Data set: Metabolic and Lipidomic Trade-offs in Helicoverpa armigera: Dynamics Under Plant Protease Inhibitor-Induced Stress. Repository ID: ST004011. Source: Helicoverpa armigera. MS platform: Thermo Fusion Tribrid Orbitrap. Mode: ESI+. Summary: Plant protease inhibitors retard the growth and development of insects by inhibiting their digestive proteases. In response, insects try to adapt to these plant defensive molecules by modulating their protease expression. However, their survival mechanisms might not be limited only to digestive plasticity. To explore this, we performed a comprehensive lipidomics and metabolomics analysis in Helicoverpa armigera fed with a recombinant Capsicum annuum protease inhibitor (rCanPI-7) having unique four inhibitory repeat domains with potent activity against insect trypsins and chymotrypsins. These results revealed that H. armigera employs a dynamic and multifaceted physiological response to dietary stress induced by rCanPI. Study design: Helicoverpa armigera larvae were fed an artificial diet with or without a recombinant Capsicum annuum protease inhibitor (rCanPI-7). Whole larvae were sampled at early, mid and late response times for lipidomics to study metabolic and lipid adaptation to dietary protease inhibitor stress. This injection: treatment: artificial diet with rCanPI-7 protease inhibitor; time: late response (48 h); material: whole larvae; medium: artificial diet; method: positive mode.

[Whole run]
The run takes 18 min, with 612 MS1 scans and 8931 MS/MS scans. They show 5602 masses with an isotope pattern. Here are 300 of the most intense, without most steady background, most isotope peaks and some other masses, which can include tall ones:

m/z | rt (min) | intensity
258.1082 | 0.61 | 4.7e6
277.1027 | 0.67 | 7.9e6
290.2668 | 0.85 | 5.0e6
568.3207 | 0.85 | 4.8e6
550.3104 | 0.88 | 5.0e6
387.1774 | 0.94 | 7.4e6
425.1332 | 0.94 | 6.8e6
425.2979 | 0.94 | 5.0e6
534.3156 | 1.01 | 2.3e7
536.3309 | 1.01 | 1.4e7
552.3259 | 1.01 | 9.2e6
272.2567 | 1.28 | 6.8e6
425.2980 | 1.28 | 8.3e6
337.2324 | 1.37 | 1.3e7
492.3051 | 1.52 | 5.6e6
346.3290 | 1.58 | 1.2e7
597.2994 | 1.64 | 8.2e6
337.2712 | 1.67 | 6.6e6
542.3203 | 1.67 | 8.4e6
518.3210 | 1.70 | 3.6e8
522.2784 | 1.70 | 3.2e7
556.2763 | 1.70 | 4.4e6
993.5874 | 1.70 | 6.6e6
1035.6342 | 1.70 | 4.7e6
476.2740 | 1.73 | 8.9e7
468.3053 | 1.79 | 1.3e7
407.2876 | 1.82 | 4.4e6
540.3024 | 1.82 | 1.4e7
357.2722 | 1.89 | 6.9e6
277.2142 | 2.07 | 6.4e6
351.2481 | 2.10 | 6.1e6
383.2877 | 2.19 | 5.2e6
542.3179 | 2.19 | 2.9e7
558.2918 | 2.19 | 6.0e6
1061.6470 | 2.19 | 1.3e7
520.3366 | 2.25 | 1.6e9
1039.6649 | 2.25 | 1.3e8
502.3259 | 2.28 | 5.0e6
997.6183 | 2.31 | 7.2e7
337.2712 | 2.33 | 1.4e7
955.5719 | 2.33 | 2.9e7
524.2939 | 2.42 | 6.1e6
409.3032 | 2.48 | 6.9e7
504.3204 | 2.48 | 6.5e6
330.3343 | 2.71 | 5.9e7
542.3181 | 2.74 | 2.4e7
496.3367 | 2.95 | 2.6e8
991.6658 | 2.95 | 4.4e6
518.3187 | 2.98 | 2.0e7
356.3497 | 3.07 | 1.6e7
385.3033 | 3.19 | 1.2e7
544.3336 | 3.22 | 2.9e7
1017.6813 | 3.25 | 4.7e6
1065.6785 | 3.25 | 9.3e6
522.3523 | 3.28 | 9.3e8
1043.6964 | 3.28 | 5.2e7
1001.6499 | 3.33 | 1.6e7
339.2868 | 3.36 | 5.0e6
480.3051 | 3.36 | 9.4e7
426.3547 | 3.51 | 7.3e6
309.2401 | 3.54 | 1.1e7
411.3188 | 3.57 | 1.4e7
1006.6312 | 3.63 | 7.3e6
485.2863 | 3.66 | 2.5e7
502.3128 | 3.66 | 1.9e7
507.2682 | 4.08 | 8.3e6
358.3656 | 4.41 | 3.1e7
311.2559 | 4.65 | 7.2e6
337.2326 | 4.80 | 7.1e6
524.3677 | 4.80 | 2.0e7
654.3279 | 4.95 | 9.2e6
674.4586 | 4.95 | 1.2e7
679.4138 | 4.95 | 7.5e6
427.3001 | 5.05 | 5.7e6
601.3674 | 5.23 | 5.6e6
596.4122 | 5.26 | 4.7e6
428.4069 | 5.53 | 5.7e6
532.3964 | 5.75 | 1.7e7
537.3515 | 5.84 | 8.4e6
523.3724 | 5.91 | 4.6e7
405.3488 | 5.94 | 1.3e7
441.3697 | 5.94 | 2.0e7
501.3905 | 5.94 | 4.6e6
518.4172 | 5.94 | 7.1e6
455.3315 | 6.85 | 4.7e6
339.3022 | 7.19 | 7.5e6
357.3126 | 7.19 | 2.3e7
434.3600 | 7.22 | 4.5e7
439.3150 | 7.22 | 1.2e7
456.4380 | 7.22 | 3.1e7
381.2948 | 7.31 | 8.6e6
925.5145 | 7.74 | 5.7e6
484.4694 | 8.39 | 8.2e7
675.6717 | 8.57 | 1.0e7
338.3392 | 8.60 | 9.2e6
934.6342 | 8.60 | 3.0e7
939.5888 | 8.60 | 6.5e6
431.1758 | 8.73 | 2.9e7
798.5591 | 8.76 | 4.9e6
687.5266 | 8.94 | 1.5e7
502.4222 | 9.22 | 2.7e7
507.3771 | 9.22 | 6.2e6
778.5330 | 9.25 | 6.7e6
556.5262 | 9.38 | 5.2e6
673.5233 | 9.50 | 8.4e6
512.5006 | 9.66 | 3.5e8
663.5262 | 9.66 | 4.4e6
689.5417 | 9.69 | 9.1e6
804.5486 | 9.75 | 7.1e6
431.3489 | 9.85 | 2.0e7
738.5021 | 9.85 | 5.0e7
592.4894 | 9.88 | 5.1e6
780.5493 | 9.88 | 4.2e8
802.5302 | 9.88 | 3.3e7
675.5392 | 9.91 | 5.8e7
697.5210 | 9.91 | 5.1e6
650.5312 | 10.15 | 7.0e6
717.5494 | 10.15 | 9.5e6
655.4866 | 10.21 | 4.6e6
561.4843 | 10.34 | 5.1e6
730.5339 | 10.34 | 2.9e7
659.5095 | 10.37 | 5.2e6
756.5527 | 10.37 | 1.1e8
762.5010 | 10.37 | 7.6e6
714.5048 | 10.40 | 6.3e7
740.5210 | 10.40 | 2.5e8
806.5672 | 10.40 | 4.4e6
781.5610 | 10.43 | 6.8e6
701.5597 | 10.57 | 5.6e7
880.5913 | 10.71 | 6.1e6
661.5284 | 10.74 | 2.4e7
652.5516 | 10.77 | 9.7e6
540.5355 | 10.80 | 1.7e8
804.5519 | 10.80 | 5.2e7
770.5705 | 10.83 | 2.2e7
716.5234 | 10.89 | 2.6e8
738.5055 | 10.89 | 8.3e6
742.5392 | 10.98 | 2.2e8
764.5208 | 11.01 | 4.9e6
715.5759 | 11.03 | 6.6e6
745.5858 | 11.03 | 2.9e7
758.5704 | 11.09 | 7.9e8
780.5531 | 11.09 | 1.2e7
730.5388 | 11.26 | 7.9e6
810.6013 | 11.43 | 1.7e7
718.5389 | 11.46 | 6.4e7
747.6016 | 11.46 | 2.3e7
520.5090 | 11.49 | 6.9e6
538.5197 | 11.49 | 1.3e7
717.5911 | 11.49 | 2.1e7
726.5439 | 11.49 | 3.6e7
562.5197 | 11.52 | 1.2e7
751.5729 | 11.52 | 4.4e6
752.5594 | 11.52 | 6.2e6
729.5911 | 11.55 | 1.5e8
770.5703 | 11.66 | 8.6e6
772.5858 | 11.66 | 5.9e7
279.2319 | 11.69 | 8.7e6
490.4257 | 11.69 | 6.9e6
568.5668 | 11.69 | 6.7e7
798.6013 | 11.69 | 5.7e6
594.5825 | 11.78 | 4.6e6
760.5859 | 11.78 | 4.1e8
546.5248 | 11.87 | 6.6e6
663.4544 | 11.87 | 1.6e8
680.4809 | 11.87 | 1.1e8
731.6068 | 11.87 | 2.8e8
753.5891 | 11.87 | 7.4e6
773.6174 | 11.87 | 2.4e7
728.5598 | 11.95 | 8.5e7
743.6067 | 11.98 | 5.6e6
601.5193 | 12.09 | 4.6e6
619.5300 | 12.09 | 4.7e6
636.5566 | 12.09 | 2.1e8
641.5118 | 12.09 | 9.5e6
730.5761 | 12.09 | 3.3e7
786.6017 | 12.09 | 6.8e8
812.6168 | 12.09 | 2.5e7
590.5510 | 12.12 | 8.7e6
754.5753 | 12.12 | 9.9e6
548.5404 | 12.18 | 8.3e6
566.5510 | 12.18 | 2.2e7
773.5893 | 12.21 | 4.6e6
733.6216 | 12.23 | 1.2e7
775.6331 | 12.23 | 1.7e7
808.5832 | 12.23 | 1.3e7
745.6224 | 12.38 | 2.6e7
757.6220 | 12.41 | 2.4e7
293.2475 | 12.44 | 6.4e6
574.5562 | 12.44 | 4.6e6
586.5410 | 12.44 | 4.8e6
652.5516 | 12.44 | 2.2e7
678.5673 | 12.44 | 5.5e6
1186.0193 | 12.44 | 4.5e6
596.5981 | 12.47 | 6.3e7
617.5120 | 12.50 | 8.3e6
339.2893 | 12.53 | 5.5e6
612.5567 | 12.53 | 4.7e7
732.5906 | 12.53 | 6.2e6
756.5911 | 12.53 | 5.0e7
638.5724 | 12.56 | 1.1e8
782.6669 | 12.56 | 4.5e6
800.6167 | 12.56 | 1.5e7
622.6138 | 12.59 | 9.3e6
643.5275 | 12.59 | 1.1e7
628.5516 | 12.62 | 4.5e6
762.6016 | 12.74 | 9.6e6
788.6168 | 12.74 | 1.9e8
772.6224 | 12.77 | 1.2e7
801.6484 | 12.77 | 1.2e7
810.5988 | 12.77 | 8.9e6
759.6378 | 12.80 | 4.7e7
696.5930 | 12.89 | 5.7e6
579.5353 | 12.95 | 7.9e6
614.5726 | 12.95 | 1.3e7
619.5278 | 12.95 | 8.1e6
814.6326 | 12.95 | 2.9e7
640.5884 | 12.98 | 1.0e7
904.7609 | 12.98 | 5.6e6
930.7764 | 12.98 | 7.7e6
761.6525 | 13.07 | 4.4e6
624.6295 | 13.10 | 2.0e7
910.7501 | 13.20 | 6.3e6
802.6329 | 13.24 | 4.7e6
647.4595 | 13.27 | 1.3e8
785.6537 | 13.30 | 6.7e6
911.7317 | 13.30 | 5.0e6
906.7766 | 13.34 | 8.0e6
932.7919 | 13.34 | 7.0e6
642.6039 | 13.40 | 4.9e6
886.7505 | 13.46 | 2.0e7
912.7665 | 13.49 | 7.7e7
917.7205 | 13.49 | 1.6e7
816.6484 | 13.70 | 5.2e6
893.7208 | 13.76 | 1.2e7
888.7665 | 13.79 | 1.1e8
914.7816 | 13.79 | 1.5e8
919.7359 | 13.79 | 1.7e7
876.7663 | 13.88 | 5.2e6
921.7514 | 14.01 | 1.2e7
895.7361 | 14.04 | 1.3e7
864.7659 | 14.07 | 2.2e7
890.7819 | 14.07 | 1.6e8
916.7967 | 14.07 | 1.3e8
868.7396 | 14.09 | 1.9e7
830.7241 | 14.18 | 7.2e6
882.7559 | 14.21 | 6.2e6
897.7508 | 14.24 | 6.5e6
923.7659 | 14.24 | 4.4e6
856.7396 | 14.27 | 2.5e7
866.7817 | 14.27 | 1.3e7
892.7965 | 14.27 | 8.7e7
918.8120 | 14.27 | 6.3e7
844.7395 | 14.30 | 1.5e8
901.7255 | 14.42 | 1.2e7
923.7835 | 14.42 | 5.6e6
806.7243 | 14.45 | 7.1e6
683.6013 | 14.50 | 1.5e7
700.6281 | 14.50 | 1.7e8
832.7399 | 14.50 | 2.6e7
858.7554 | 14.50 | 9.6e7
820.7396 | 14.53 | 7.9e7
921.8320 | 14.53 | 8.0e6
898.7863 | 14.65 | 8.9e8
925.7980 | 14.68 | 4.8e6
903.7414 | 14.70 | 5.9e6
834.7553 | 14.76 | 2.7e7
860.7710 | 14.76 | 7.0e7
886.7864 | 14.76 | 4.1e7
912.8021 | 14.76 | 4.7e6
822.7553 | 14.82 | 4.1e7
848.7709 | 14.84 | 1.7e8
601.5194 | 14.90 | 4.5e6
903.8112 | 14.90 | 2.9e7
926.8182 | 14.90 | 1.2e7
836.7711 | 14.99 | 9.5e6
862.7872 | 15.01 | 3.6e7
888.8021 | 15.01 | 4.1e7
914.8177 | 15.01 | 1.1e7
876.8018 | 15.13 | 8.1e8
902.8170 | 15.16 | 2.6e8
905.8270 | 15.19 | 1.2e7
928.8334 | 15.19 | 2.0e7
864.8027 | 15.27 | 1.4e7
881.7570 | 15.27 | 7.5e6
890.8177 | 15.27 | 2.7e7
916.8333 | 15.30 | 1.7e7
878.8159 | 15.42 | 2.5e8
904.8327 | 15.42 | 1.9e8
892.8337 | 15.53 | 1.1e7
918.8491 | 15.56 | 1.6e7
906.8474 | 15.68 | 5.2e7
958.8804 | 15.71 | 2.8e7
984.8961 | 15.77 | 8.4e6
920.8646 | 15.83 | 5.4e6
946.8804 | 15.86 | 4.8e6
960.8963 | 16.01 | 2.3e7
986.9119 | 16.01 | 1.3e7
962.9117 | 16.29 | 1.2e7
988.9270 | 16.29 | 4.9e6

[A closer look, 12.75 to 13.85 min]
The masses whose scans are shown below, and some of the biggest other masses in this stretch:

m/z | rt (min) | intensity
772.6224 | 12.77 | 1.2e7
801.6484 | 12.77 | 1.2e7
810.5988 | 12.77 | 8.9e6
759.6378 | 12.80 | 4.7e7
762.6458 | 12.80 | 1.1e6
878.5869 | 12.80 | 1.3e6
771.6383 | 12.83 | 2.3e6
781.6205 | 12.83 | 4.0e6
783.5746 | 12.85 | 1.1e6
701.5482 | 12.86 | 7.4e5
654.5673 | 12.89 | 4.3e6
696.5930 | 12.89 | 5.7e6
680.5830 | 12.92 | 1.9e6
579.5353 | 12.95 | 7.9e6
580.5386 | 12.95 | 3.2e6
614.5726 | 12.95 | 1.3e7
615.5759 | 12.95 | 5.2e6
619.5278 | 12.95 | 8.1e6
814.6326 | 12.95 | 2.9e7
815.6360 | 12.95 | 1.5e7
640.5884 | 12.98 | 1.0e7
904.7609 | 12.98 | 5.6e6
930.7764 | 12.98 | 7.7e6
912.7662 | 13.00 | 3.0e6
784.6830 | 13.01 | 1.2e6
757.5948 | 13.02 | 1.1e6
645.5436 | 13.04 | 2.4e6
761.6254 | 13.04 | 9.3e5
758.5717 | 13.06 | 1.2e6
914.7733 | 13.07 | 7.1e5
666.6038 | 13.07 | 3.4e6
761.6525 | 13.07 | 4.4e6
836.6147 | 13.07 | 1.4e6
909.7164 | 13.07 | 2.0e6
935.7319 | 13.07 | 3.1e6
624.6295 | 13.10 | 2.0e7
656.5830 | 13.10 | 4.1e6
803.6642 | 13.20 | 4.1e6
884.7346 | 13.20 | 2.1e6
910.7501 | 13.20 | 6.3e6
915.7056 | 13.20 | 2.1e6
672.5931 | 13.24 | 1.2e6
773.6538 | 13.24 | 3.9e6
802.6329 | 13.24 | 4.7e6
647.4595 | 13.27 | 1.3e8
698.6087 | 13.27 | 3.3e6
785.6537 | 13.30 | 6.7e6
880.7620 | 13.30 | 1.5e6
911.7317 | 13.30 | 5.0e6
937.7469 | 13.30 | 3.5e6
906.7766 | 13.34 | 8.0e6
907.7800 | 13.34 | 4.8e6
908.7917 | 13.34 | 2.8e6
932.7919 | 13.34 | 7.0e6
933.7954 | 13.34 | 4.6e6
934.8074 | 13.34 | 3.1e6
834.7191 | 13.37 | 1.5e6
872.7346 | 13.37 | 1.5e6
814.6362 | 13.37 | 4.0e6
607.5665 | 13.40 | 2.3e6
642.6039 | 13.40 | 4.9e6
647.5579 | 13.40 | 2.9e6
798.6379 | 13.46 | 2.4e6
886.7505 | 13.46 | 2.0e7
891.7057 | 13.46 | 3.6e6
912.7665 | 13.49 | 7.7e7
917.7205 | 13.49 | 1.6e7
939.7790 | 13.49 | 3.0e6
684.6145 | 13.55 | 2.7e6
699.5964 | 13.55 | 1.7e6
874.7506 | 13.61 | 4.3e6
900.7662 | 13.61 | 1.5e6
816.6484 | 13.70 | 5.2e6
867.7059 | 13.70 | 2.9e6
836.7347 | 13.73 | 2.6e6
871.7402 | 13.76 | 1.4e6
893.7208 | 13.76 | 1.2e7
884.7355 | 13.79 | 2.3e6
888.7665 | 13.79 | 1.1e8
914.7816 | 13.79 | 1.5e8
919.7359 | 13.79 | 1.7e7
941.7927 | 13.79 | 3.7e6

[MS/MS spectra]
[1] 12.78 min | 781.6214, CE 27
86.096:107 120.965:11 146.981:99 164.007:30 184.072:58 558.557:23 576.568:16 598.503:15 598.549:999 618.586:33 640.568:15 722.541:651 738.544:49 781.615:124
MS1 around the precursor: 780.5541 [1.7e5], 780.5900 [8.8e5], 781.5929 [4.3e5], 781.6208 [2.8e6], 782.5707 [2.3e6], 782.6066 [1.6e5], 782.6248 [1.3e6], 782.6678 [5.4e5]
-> Ion C43H87N2NaO6P+, likely [M+Na]+ of C43H87N2O6P; structure open. Confidence 0.96.
Assigned peaks: 86.096 C5H12N+ | 722.541 C40H78NNaO6P+ (loss of C3H9N) | 781.615 precursor

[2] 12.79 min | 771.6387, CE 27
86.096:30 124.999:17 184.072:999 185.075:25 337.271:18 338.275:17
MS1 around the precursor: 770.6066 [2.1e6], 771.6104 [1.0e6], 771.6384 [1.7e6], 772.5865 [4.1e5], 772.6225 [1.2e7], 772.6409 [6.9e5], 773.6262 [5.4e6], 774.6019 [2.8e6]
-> Fragments are those of a sphingomyelin. Mass fits SM 39:2;O2, C44H87N2O6P, as [M+H]+. Sum composition; the individual chains are not resolved.
Assigned peaks: 184.072 C5H15NO4P+

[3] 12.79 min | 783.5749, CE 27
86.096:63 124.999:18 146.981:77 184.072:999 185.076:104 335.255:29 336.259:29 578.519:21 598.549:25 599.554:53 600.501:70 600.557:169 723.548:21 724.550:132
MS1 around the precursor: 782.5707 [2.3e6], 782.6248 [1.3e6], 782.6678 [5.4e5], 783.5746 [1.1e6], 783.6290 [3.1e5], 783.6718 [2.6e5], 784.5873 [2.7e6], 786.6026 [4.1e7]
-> A weak lead: SM 37:1;O2, C42H85N2O6P, [M+K]+. This ion alone may not settle the call. Confidence 0.51.
Assigned peaks: 86.096 C5H12N+

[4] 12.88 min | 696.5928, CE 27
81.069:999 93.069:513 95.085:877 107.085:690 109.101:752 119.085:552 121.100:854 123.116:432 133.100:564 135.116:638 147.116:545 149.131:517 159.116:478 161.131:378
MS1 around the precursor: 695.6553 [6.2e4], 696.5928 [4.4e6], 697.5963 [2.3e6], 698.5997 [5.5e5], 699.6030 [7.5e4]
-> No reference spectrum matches. Ranked ion formulas (unconfirmed): C45H78NO4+ 0.54. If right, neutral C45H74O4, [M+NH4]+. Under C45H78NO4+: peaks explained: 161.131 C12H17+, 159.116 C12H15+, 149.131 C11H17+, 147.116 C11H15+, 135.116 C10H15+, 133.100 C10H13+, 123.116 C9H15+, 121.100 C9H13+, 119.085 C9H11+, 109.101 C8H13+, 107.085 C8H11+, 95.085 C7H11+, 93.069 C7H9+, 81.069 C6H9+.

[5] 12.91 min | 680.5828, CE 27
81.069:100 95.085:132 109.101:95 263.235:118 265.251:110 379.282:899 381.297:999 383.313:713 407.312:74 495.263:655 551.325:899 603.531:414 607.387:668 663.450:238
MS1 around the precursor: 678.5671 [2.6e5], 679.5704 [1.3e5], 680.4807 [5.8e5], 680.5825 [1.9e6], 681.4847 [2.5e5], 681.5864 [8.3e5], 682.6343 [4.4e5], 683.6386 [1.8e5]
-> Ion C41H78NO6+, likely [M+NH4]+ of C41H74O6; structure open. Confidence 0.92.
Assigned peaks: 81.069 C6H9+ | 95.085 C7H11+ | 109.101 C8H13+ | 263.235 C18H31O+ | 265.251 C18H33O+ | 379.282 C23H39O4+ | 381.297 C23H41O4+ | 383.313 C23H43O4+ | 407.312 C25H43O4+ | 603.531 C39H71O4+ (loss of C2H7NO2)

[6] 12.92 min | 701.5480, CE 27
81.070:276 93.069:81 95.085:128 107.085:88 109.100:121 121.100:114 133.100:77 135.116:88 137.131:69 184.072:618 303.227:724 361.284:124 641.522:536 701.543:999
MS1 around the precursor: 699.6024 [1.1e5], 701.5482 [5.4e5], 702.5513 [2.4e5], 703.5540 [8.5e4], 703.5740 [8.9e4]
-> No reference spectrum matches. Ranked ion formulas (unconfirmed): C40H78O7P+ 0.51. If right, neutral C40H77O7P, [M+H]+. Under C40H78O7P+: fragment formulas: 641.522 C38H74O5P+, 303.227 C20H31O2+, 137.131 C10H17+, 135.116 C10H15+, 133.100 C10H13+, 121.100 C9H13+, 109.100 C8H13+, 107.085 C8H11+, 95.085 C7H11+, 93.069 C7H9+, 81.070 C6H9+. Precursor loses C2H4O2 to 641.522.

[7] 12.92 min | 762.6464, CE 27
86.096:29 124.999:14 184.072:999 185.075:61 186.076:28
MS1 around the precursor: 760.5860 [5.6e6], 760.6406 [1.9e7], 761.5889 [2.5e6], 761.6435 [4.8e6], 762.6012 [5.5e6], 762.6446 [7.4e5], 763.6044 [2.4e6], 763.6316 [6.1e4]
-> A weak lead: SM 37:1;O2, C42H85N2O6P, [M+NH4]+. This ion alone may not settle the call. Confidence 0.55. The spectrum may be mixed.

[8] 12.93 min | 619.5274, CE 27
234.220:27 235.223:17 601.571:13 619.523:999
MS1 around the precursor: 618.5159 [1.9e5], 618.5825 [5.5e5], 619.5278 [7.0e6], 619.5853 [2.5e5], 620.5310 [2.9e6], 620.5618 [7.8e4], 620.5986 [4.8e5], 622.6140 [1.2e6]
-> The ion is C37H72NaO5+. This ion alone may not settle the call.

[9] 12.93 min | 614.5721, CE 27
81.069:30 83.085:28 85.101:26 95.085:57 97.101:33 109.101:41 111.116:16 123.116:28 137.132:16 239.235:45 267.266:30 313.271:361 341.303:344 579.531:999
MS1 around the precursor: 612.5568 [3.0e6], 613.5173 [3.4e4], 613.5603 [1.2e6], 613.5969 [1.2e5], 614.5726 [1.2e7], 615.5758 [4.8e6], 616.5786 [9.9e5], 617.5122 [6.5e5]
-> Lipid: DG 16:0_18:0 (C37H72O5, [M+NH4]+).
Assigned peaks: 95.085 C7H11+ | 109.101 C8H13+ | 239.235 C16H31O+ | 313.271 C19H37O3+ | 341.303 C21H41O3+ | 579.531 C37H71O4+ (loss of H2O + NH3)

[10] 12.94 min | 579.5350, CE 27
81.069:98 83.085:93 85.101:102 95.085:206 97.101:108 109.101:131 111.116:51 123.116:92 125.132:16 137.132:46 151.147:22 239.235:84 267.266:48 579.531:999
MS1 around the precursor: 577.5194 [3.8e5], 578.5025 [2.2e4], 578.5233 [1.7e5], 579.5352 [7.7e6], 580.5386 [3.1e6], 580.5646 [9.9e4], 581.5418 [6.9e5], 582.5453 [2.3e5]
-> Comes out with scan 9, and together they fit one molecule, C37H72O5, as [M+NH4]+ there and [M+H-H2O]+ here. The ion is then C37H71O4+.
Assigned peaks: 81.069 C6H9+ | 83.085 C6H11+ | 85.101 C6H13+ | 95.085 C7H11+ | 97.101 C7H13+ | 109.101 C8H13+ | 111.116 C8H15+ | 123.116 C9H15+ | 125.132 C9H17+ | 137.132 C10H17+ | 151.147 C11H19+ | 239.235 C16H31O+ | 267.266 C18H35O+ | 579.531 precursor

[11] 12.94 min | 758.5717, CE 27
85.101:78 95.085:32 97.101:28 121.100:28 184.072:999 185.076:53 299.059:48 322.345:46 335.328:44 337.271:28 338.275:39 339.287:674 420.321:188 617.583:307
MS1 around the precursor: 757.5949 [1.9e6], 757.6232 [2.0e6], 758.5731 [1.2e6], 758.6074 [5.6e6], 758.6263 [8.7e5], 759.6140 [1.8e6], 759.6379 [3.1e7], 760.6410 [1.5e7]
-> Likely the lipid PC 34:2 (C42H80NO8P, [M+H]+). Confidence 0.90. The spectrum may be mixed.
Assigned peaks: 85.101 C6H13+ | 184.072 C5H15NO4P+ | 322.345 C22H44N+ | 335.328 C23H43O+ | 339.287 C21H39O3+ | 420.321 C22H47NO4P+ | 617.583 C41H77O3+

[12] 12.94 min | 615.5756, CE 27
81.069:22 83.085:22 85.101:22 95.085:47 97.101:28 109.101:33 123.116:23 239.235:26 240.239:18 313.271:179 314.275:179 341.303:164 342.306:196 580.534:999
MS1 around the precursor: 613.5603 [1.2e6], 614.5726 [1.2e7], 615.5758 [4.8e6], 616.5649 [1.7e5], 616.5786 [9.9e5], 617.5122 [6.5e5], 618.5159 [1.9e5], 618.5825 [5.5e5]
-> Best ion formula, uncertain: C37H76NO5+.

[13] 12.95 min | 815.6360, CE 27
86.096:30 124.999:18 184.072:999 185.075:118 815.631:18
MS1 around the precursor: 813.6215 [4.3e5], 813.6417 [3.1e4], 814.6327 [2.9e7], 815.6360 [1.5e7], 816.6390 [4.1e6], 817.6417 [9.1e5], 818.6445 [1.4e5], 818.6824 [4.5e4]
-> Likely the lipid PC 38:2 (C46H88NO8P, [M+H]+). What was isolated is the M+1 isotope of that ion. Confidence 0.87.

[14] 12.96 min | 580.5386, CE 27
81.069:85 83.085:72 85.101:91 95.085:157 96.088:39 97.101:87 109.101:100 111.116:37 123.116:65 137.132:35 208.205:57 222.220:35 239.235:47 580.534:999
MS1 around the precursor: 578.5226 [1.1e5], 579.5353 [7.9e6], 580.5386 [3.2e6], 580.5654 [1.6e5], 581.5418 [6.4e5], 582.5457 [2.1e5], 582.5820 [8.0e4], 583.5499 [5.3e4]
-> Best ion formula, uncertain: C37H71O4+.

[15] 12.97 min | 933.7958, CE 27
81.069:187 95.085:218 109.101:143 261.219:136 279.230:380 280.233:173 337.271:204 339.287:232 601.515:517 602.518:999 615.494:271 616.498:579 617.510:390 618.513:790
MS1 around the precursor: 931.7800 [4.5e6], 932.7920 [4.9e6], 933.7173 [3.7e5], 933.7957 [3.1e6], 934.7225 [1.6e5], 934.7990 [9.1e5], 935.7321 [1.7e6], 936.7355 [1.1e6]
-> Best ion formula, uncertain: C57H106NO8+.

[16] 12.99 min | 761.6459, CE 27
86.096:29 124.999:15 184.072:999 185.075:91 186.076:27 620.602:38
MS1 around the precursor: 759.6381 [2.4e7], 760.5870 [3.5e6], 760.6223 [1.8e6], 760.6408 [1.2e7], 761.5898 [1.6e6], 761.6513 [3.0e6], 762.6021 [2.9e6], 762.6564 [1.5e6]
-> Ion C43H90N2O6P+, likely [M+H]+ of C43H89N2O6P; structure open. A better scan would help confirm this. Confidence 0.79.
Assigned peaks: 184.072 C5H15NO4P+

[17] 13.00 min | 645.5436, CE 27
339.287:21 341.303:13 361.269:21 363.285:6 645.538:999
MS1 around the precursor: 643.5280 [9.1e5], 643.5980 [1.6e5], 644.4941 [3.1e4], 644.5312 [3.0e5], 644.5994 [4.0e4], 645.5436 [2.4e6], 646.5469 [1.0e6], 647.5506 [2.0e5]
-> Best ion formula, uncertain: C39H74NaO5+.
Assigned peaks: 341.303 C21H41O3+ | 361.269 C21H38NaO3+ | 645.538 precursor

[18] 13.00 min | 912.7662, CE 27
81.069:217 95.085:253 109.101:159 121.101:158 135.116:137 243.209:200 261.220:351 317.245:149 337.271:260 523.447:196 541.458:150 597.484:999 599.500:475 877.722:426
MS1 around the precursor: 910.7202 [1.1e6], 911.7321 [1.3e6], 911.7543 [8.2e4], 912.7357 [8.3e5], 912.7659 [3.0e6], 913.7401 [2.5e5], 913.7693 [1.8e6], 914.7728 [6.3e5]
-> Best ion formula, uncertain: C57H102NO7+.
Assigned peaks: 81.069 C6H9+ | 95.085 C7H11+ | 109.101 C8H13+ | 121.101 C9H13+ | 135.116 C10H15+ | 243.209 C18H27+ | 261.220 C18H29O+ | 317.245 C21H33O2+ | 337.271 C21H37O3+ | 523.447 C36H59O2+ | 541.458 C36H61O3+ | 597.484 C39H65O4+ | 599.500 C39H67O4+ | 877.722 C57H97O6+ (loss of H2O + NH3)

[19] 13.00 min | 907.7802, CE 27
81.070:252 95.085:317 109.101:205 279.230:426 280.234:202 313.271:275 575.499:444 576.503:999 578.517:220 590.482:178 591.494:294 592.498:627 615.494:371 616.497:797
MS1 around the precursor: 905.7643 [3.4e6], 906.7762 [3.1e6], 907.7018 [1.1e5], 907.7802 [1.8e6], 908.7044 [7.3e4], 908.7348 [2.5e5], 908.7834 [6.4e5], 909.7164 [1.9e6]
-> The ion is C55H104NO8+. What was isolated is the M+1 isotope of that ion. Confidence 0.94.

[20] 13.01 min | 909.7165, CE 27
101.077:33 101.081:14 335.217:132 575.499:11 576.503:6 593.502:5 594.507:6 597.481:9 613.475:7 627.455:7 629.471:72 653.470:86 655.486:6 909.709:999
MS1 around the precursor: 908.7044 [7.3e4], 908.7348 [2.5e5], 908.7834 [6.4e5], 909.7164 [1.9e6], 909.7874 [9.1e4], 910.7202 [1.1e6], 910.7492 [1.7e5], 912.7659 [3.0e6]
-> Best ion formula, uncertain: C55H98NaO8+.
Assigned peaks: 593.502 C35H70NaO5+ | 653.470 C39H66NaO6+ | 909.709 precursor

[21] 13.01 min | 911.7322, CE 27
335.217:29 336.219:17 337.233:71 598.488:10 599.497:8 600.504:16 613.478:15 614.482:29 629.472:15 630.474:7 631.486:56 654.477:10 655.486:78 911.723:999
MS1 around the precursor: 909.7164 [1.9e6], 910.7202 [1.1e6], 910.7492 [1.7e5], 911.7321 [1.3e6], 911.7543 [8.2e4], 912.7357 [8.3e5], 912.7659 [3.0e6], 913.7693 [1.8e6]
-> Best ion formula, uncertain: C55H100NaO8+.
Assigned peaks: 655.486 C39H68NaO6+ | 911.723 precursor

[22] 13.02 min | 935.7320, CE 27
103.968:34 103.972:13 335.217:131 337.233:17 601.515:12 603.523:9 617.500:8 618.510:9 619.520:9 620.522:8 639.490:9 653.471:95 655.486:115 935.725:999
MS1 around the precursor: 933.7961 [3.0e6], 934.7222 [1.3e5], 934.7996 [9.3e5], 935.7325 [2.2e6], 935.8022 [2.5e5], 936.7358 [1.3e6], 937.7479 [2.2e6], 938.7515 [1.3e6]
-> Best ion formula, uncertain: C57H100NaO8+.
Assigned peaks: 617.500 C35H69O8+ | 935.725 precursor

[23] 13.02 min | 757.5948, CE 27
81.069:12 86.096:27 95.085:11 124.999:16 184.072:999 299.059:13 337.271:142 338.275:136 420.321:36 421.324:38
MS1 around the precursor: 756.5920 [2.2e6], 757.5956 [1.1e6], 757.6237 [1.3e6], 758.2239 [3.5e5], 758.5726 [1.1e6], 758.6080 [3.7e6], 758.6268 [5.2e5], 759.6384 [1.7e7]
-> The ion is C43H83NO7P+. Confidence 0.97. Likely class: Glycerophospholipids. What was isolated is the M+1 isotope of that ion. The spectrum may be mixed.

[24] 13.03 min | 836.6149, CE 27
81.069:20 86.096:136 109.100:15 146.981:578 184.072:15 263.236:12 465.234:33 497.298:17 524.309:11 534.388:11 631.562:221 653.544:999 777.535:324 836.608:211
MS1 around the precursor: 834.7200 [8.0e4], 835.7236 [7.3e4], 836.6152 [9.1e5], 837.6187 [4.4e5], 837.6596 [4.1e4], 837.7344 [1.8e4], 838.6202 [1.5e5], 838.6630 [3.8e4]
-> Likely the lipid PC 38:2 (C46H88NO8P, [M+Na]+). This ion alone may not settle the call. Confidence 0.86.
Assigned peaks: 86.096 C5H12N+ | 146.981 C2H5NaO4P+ | 777.535 C43H79NaO8P+ (loss of C3H9N) | 836.608 precursor

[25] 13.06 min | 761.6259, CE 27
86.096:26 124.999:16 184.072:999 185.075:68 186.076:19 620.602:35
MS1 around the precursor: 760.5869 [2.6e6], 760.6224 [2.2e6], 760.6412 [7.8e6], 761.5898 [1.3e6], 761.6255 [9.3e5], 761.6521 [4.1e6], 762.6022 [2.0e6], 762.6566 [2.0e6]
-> Likely the lipid PC O-35:1 (C43H86NO7P, [M+H]+). What was isolated is the M+1 isotope of that ion. Confidence 0.86. The spectrum may be mixed.

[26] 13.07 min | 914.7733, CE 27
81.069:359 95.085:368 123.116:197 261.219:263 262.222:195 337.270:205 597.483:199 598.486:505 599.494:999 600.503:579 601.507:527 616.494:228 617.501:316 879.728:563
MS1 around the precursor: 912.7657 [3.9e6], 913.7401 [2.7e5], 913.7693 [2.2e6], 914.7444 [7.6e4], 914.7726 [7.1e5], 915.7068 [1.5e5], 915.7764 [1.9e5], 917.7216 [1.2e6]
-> Best ion formula, uncertain: C57H104NO7+. This ion alone may not settle the call. Confidence 0.51.
Assigned peaks: 81.069 C6H9+ | 95.085 C7H11+ | 123.116 C9H15+ | 261.219 C18H29O+ | 337.270 C21H37O3+ | 597.483 C39H65O4+ | 598.486 C38H64NO4+ | 599.494 C39H67O4+ | 616.494 C38H66NO5+

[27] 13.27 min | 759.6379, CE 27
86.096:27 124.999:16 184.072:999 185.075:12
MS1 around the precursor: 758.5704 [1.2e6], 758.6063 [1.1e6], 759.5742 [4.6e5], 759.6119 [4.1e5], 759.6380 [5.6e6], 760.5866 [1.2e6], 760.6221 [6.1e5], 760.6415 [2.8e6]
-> This mass peaks at the same time as that of scan 1, and together they fit one molecule, C43H87N2O6P, as [M+Na]+ there and [M+H]+ here. [M+H]+ of SM 38:1;O2, C43H87N2O6P. Confidence 1.00.
Assigned peaks: 184.072 C5H15NO4P+

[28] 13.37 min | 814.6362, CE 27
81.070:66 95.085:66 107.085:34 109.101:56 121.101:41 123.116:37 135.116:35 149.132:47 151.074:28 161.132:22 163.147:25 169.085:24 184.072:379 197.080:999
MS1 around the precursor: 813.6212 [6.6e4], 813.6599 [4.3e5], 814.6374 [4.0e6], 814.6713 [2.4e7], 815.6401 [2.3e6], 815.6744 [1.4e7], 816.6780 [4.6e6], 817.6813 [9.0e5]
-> Ion C46H89NO8P+, likely [M+H]+ of C46H88NO8P; structure open. A better scan would help confirm this. Confidence 0.91. The spectrum may be mixed.
Assigned peaks: 81.070 C6H9+ | 95.085 C7H11+ | 109.101 C8H13+ | 121.101 C9H13+ | 149.132 C11H17+ | 184.072 C5H15NO4P+ | 197.080 C10H13O4+

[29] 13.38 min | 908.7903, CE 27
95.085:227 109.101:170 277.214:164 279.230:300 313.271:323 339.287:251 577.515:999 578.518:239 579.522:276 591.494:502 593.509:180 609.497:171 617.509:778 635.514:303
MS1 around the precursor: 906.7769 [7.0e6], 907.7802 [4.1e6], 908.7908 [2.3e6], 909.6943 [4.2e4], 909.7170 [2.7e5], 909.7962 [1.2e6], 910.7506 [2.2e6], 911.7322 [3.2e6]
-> Best ion formula, uncertain: C55H104NO8+. Confidence 0.79. Likely class: Glycerolipids. What was isolated is the M+2 isotope of that ion.

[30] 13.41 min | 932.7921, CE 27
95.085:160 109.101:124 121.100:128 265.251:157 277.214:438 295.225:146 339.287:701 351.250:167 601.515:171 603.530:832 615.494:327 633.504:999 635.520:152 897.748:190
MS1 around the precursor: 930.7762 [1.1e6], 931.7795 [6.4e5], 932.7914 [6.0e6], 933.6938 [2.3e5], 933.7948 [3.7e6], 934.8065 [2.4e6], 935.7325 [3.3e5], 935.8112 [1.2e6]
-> Best ion formula, uncertain: C57H106NO8+.
Assigned peaks: 95.085 C7H11+ | 109.101 C8H13+ | 121.100 C9H13+ | 265.251 C18H33O+ | 277.214 C18H29O2+ | 295.225 C18H31O3+ | 339.287 C21H39O3+ | 351.250 C21H35O4+ | 601.515 C39H69O4+ | 603.530 C39H71O4+ | 615.494 C39H67O5+ | 633.504 C39H69O6+ | 635.520 C39H71O6+ | 897.748 C57H101O7+ (loss of H2O + NH3)

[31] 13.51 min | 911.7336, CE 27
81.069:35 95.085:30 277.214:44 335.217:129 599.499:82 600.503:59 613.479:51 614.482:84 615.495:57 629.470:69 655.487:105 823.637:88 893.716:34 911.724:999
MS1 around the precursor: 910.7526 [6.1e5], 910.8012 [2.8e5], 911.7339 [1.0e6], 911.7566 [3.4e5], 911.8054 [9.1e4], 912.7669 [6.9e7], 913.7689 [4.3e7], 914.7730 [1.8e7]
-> Best ion formula, uncertain: C55H100NaO8+.
Assigned peaks: 81.069 C6H9+ | 95.085 C7H11+ | 655.487 C39H68NaO6+ | 823.637 C50H88NaO7+ (loss of C5H12O) | 893.716 C55H98NaO7+ (loss of H2O) | 911.724 precursor

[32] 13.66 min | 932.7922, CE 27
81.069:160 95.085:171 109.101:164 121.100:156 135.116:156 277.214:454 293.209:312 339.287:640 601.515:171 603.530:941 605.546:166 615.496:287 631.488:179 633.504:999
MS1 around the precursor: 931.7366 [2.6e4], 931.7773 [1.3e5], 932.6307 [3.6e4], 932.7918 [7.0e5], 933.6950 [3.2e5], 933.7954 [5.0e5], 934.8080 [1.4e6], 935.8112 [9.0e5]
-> Best ion formula, uncertain: C57H106NO8+.
Assigned peaks: 81.069 C6H9+ | 95.085 C7H11+ | 109.101 C8H13+ | 121.100 C9H13+ | 135.116 C10H15+ | 277.214 C18H29O2+ | 293.209 C18H29O3+ | 339.287 C21H39O3+ | 601.515 C39H69O4+ | 603.530 C39H71O4+ | 605.546 C39H73O4+ | 615.496 C39H67O5+ | 631.488 C39H67O6+ | 633.504 C39H69O6+

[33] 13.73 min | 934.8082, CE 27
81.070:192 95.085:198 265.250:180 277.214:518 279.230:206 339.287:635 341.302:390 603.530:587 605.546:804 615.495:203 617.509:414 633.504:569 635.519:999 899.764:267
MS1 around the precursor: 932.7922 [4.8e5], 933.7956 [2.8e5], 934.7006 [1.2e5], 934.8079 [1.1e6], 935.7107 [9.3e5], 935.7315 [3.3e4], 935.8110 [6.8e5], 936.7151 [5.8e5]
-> Best ion formula, uncertain: C57H108NO8+.
Assigned peaks: 81.070 C6H9+ | 95.085 C7H11+ | 265.250 C18H33O+ | 277.214 C18H29O2+ | 279.230 C18H31O2+ | 339.287 C21H39O3+ | 341.302 C21H41O3+ | 603.530 C39H71O4+ | 605.546 C39H73O4+ | 617.509 C39H69O5+ | 633.504 C39H69O6+ | 635.519 C39H71O6+ | 899.764 C57H103O7+ (loss of H2O + NH3)

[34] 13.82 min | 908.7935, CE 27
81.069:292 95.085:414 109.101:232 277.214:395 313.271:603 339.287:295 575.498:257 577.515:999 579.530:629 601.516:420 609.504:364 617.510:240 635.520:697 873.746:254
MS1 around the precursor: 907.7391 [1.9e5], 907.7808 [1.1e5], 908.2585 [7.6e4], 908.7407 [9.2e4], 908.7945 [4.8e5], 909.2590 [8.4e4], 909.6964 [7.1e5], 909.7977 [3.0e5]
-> Best ion formula, uncertain: C55H106NO8+.
Assigned peaks: 81.069 C6H9+ | 95.085 C7H11+ | 109.101 C8H13+ | 277.214 C18H29O2+ | 313.271 C19H37O3+ | 339.287 C21H39O3+ | 575.498 C37H67O4+ | 577.515 C37H69O4+ | 579.530 C37H71O4+ | 609.504 C37H69O6+ | 635.520 C39H71O6+ | 873.746 C55H101O7+ (loss of H2O + NH3)

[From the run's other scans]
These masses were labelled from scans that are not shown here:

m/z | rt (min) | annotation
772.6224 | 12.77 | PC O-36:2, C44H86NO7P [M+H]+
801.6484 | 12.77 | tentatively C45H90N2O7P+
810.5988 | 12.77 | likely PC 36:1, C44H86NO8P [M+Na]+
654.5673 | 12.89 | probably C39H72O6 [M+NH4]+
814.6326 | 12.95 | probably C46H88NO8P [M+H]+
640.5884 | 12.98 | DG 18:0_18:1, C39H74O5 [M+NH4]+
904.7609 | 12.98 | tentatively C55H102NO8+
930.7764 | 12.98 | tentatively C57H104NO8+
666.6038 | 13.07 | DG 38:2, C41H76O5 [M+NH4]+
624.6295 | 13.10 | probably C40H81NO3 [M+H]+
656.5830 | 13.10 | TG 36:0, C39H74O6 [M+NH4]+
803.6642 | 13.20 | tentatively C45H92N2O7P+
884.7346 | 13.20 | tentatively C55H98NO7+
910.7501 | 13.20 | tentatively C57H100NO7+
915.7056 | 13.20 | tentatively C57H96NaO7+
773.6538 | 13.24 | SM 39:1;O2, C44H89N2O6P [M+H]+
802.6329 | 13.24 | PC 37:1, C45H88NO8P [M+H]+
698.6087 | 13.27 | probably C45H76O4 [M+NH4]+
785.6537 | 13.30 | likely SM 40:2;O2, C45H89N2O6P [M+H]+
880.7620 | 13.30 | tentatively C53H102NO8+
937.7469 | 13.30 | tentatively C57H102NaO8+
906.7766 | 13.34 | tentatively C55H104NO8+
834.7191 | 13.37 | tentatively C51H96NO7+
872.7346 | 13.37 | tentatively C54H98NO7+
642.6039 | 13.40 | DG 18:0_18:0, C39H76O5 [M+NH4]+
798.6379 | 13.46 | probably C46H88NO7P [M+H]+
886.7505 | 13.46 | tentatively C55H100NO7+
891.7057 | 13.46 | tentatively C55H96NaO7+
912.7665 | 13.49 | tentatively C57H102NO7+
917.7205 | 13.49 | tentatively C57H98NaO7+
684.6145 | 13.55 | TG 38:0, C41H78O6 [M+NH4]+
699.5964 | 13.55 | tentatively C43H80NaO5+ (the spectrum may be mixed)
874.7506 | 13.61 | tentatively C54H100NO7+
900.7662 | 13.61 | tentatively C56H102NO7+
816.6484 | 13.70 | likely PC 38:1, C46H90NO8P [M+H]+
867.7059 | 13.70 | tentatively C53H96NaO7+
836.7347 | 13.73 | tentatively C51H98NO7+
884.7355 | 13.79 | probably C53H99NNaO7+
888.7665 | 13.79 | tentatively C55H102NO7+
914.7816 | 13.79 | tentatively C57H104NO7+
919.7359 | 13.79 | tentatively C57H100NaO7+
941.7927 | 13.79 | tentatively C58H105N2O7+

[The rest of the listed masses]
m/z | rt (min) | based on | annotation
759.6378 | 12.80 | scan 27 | SM 38:1;O2, C43H87N2O6P [M+H]+
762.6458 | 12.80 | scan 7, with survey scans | probably an isotope peak of 759.6378, and not the ion that its scan alone suggests
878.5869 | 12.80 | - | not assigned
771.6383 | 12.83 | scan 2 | SM 39:2;O2, C44H87N2O6P [M+H]+
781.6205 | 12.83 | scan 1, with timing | probably [M+Na]+ of the molecule that gives 759.6378 (SM 38:1;O2)
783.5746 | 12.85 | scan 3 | tentatively SM 37:1;O2, C42H85N2O6P [M+K]+
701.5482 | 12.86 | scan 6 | not assigned
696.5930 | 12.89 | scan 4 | not assigned
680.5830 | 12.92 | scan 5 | probably C41H74O6 [M+NH4]+
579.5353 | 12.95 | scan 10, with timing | probably [M+H-H2O]+ of the molecule that gives 614.5726 (DG 16:0_18:0)
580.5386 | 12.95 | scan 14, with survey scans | probably an isotope peak of 579.5353
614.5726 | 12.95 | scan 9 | DG 16:0_18:0, C37H72O5 [M+NH4]+
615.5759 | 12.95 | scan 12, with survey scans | probably an isotope peak of 614.5726
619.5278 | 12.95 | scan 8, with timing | probably [M+Na]+ of the molecule that gives 614.5726 (DG 16:0_18:0)
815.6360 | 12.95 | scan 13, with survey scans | probably an isotope peak of 814.6326
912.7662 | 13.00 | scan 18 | tentatively C57H102NO7+
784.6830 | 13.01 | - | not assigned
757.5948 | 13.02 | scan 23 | perhaps an isotope peak of C43H83NO7P+
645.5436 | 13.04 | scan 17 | tentatively C39H74NaO5+
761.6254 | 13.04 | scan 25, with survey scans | probably an isotope peak of 760.6222
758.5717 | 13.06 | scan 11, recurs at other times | likely PC 34:2, C42H80NO8P [M+H]+ (the spectrum may be mixed) (perhaps background, or a peak's tail)
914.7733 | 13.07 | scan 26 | tentatively C57H104NO7+
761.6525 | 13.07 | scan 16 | probably C43H89N2O6P [M+H]+
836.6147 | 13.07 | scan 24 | likely PC 38:2, C46H88NO8P [M+Na]+
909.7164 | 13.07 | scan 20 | tentatively C55H98NaO8+
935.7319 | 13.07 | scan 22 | tentatively C57H100NaO8+
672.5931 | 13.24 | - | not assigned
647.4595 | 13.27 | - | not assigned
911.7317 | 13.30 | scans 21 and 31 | tentatively C55H100NaO8+
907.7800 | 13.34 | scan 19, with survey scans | probably an isotope peak of 906.7766
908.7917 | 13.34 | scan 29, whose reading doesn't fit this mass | not assigned
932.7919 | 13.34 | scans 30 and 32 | tentatively C57H106NO8+
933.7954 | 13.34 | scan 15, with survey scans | probably an isotope peak of 932.7919
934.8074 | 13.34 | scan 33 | tentatively C57H108NO8+
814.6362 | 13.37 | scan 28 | probably C46H88NO8P [M+H]+ (the spectrum may be mixed)
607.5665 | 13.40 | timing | probably [M+H-H2O]+ of the molecule that gives 642.6039 (DG 18:0_18:0)
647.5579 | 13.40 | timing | probably [M+Na]+ of the molecule that gives 642.6039 (DG 18:0_18:0)
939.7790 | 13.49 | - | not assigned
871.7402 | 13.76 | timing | probably [M+H]+ of the molecule that gives 888.7665 (tentatively C55H98O7)
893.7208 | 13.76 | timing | probably [M+Na]+ of the molecule that gives 888.7665 (tentatively C55H98O7)

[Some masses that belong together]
- At 12.80 min, 2 masses probably come from one molecule, SM 38:1;O2 (C43H87N2O6P): 759.6378 [M+H]+ and 781.6205 [M+Na]+.
- At 12.95 min, 3 masses probably come from one molecule, DG 16:0_18:0 (C37H72O5): 614.5726 [M+NH4]+, 619.5278 [M+Na]+ and 579.5353 [M+H-H2O]+.
- At 13.40 min, 3 masses probably come from one molecule, DG 18:0_18:0 (C39H76O5): 642.6039 [M+NH4]+, 647.5579 [M+Na]+ and 607.5665 [M+H-H2O]+.
- At 13.79 min, 3 masses probably come from one molecule, C55H98O7: 888.7665 [M+NH4]+, 871.7402 [M+H]+ and 893.7208 [M+Na]+.